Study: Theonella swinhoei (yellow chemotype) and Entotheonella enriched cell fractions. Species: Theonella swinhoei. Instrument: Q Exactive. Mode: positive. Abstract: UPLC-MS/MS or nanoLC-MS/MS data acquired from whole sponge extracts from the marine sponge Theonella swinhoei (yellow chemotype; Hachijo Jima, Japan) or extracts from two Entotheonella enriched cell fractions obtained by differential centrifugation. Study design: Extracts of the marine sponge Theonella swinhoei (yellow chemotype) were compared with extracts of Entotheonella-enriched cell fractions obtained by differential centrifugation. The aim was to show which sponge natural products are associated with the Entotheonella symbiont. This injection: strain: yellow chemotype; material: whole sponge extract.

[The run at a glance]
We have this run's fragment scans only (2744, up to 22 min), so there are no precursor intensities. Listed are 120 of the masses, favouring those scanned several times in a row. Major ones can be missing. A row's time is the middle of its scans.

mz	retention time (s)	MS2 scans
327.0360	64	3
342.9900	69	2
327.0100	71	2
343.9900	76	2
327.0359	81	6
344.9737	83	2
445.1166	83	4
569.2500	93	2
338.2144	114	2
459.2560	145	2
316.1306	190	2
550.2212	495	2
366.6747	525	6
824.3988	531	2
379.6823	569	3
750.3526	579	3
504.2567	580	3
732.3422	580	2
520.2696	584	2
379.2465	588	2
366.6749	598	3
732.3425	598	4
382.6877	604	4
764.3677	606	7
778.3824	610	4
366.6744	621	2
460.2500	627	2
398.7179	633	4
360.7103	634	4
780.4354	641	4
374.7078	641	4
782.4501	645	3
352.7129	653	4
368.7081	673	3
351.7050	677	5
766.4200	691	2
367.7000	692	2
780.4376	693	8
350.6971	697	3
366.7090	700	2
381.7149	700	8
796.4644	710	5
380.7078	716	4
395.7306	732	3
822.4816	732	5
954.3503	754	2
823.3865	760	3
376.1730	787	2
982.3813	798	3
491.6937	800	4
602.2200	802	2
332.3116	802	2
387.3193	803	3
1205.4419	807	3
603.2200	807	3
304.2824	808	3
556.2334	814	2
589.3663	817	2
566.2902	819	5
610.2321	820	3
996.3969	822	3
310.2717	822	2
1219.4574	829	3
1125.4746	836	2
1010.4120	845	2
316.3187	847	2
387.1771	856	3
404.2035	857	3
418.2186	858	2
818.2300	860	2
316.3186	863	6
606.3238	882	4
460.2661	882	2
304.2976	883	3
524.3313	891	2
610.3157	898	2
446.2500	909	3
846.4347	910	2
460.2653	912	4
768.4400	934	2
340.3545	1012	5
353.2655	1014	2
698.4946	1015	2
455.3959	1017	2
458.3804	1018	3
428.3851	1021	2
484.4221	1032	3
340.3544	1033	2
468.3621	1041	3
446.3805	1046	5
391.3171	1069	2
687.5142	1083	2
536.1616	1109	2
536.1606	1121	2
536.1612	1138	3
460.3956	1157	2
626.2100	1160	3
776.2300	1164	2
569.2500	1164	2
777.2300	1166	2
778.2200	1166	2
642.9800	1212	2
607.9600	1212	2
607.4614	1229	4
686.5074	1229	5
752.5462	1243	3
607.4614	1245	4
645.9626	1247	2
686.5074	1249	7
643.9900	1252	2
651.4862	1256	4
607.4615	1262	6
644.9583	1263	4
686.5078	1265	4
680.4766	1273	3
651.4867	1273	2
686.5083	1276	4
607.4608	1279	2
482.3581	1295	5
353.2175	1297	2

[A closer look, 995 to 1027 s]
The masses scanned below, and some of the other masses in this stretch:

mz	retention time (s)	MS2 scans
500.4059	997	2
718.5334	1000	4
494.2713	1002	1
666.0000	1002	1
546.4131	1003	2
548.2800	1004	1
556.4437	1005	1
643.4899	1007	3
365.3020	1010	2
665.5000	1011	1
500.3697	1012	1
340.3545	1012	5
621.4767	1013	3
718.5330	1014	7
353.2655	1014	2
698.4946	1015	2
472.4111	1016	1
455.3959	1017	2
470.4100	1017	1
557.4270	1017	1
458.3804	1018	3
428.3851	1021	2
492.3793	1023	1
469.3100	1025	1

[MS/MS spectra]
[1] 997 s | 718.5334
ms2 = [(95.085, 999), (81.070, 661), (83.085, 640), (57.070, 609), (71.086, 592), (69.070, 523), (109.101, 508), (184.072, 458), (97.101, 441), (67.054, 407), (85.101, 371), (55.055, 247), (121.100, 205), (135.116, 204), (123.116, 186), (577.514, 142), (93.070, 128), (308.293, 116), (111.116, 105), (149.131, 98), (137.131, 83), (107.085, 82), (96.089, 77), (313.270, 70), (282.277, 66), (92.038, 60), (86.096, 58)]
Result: Ion formula C39H77NO8P+; adduct and structure open. Class: Glycerophospholipids.

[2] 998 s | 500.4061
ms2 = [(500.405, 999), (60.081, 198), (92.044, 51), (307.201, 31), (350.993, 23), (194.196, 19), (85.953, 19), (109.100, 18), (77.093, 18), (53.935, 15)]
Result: Ion formula probably C32H54NO3+.
Structure candidates for C32H53NO3 [M+H]+, most likely first:
  0.17 CCCNC(=O)CCC(C)C1CCC2(C)C3=C(CCC12C)C1(C)CCC(OC(C)=O)C(C)(C)C1CC3
  0.83 other

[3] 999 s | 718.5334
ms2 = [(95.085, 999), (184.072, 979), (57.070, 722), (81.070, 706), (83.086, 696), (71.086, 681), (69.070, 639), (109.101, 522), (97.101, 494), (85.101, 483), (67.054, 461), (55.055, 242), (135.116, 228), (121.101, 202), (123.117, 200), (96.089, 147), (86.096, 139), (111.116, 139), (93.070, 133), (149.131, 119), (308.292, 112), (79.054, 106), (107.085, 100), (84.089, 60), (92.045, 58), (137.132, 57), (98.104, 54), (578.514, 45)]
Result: [M+H]+ of PC 31:1, C39H76NO8P (rule-based lipid annotation).

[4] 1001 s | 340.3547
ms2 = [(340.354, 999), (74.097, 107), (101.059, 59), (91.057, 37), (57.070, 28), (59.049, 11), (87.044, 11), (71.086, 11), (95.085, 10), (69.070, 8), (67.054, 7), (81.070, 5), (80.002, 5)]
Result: Likely formula C22H45NO ([M+H]+, ion C22H46NO+).

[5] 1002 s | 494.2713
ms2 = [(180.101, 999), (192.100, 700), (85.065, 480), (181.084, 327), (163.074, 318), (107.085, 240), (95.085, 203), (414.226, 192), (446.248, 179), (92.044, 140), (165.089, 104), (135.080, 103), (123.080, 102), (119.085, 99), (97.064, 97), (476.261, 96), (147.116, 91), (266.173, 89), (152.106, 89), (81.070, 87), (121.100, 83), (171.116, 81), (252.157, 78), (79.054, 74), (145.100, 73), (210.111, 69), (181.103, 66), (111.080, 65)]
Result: Ion formula probably C26H40NO8+.

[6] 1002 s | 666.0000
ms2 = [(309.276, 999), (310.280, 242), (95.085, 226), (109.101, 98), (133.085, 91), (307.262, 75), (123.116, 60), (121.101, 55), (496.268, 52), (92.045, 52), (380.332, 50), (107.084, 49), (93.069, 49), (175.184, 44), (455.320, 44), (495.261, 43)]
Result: Fragments with one fitting formula: 123.116 C9H15+, 121.101 C9H13+, 109.101 C8H13+, 95.085 C7H11+. No confident formula. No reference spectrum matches.

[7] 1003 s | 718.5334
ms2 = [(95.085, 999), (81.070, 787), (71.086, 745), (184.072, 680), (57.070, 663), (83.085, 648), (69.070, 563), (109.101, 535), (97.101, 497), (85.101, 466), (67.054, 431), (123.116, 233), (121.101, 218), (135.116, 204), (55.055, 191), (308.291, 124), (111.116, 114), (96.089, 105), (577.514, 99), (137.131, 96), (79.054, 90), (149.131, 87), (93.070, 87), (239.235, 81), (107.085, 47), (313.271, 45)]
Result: Ion formula C39H77NO8P+; adduct and structure open. Class: Glycerophospholipids.

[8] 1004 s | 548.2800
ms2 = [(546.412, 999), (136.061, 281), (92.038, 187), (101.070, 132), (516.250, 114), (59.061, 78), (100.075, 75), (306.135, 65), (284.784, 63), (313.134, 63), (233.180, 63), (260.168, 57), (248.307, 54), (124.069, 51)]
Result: Fragments with one fitting formula: 136.061 C5H6N5+, 101.070 C4H9N2O+, 100.075 C5H10NO+. No confident formula. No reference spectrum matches.

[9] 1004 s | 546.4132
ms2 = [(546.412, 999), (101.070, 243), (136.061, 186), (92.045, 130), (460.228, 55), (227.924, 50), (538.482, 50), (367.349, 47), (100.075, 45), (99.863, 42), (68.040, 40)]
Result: Fragments with one fitting formula: 101.070 C4H9N2O+, 100.075 C5H10NO+. No confident formula. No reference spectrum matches.

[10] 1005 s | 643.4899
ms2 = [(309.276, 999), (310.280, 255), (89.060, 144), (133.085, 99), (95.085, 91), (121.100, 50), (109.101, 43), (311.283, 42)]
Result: Fragments with one fitting formula: 133.085 C6H13O3+, 121.100 C9H13+, 95.085 C7H11+, 89.060 C4H9O2+. No confident formula. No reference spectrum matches.

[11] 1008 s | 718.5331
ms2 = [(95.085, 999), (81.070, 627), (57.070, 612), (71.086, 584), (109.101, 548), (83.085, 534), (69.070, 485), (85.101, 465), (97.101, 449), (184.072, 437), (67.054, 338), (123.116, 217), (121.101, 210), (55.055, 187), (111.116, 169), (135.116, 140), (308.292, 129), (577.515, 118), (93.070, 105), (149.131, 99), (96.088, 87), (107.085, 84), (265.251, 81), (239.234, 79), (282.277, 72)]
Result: Ion formula C39H77NO8P+; adduct and structure open. Class: Glycerophospholipids.

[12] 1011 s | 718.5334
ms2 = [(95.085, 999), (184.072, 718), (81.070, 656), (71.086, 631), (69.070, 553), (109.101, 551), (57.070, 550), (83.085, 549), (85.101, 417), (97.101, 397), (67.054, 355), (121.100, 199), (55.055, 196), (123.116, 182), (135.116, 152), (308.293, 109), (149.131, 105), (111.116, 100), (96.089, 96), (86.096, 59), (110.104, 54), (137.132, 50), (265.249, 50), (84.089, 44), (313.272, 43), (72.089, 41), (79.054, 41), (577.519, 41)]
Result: phosphatidylcholine; PC 31:1; C39H76NO8P; [M+H]+.

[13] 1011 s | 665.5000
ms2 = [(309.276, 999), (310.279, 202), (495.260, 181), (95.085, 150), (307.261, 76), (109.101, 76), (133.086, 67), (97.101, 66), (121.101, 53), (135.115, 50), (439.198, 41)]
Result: Fragments with one fitting formula: 133.086 C6H13O3+, 121.101 C9H13+, 109.101 C8H13+, 97.101 C7H13+, 95.085 C7H11+. No confident formula. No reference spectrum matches.

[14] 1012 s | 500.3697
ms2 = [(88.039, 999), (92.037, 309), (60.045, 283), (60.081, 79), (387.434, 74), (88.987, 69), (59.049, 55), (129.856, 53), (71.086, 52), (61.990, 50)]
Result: Fragments with one fitting formula: 88.039 C3H6NO2+, 60.045 C2H6NO+, 59.049 C3H7O+. No confident formula. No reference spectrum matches.

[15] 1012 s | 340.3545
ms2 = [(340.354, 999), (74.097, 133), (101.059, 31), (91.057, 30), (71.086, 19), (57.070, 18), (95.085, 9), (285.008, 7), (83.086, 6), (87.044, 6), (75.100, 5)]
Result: Likely formula C22H45NO ([M+H]+, ion C22H46NO+).

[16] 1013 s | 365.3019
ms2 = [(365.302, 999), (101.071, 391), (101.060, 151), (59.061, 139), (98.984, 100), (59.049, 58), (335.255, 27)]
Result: Fragments with one fitting formula: 101.071 C4H9N2O+, 101.060 C5H9O2+, 59.061 C2H7N2+, 59.049 C3H7O+. No confident formula. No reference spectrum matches.

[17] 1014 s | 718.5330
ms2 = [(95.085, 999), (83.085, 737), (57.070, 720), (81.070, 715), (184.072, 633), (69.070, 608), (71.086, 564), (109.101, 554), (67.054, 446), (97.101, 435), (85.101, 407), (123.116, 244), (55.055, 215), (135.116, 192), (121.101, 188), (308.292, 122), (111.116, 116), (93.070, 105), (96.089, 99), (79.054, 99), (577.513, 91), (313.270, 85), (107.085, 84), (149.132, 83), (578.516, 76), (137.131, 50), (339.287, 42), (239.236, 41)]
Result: Ion formula C39H77NO8P+; adduct and structure open.

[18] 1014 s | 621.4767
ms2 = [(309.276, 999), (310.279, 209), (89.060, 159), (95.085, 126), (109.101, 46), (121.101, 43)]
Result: Fragments with one fitting formula: 95.085 C7H11+, 89.060 C4H9O2+. No confident formula. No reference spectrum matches.

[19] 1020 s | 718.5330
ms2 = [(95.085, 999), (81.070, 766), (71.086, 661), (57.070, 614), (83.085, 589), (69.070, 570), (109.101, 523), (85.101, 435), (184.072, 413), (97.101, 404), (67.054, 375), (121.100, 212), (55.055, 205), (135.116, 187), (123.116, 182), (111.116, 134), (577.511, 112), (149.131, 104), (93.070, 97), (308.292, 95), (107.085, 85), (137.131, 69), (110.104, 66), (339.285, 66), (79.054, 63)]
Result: Ion formula C39H77NO8P+; adduct and structure open. Class: Glycerophospholipids.

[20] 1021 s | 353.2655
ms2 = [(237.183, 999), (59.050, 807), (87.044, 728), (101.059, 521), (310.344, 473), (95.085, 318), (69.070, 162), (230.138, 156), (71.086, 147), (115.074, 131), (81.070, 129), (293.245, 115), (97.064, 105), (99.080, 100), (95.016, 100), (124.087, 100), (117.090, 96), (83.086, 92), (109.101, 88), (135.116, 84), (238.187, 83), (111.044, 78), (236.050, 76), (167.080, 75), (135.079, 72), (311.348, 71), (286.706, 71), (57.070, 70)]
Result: Neutral losses: C2H4O2 to 293.245. Ion formula probably C21H37O4+.

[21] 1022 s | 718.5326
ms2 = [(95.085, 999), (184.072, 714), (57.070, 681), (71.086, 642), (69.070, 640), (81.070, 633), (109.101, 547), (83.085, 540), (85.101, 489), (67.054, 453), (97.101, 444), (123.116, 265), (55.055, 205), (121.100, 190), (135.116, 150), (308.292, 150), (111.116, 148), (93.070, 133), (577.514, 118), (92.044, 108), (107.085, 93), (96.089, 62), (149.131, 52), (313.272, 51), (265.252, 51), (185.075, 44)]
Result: Ion formula C39H77NO8P+; adduct and structure open. Class: Glycerophospholipids.

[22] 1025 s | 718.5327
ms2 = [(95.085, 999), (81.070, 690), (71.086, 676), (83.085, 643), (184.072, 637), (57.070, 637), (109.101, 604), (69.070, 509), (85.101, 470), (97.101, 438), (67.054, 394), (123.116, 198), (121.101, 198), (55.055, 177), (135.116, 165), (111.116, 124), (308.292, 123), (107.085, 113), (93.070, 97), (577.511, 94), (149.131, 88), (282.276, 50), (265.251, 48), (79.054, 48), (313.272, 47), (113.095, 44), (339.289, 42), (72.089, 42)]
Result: Ion formula C39H77NO8P+; adduct and structure open.

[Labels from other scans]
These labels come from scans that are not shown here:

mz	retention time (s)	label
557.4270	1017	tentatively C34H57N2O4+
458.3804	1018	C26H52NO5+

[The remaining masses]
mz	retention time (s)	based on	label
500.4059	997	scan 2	tentatively C32H54NO3+
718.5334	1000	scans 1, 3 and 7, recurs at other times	PC 31:1, C39H76NO8P [M+H]+ (perhaps background, or a peak's tail)
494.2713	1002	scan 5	tentatively C26H40NO8+
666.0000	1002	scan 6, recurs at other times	unknown (perhaps background, or a peak's tail)
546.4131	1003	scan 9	unknown
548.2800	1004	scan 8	unknown
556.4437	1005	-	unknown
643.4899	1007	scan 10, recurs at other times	unknown (perhaps background, or a peak's tail)
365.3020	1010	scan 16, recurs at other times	unknown (perhaps background, or a peak's tail)
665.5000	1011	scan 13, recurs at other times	unknown (perhaps background, or a peak's tail)
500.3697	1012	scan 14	unknown
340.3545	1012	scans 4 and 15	probably C22H45NO [M+H]+
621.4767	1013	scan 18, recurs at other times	unknown (perhaps background, or a peak's tail)
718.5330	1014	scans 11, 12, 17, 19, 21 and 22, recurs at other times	PC 31:1, C39H76NO8P [M+H]+ (perhaps background, or a peak's tail)
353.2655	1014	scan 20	tentatively C21H37O4+
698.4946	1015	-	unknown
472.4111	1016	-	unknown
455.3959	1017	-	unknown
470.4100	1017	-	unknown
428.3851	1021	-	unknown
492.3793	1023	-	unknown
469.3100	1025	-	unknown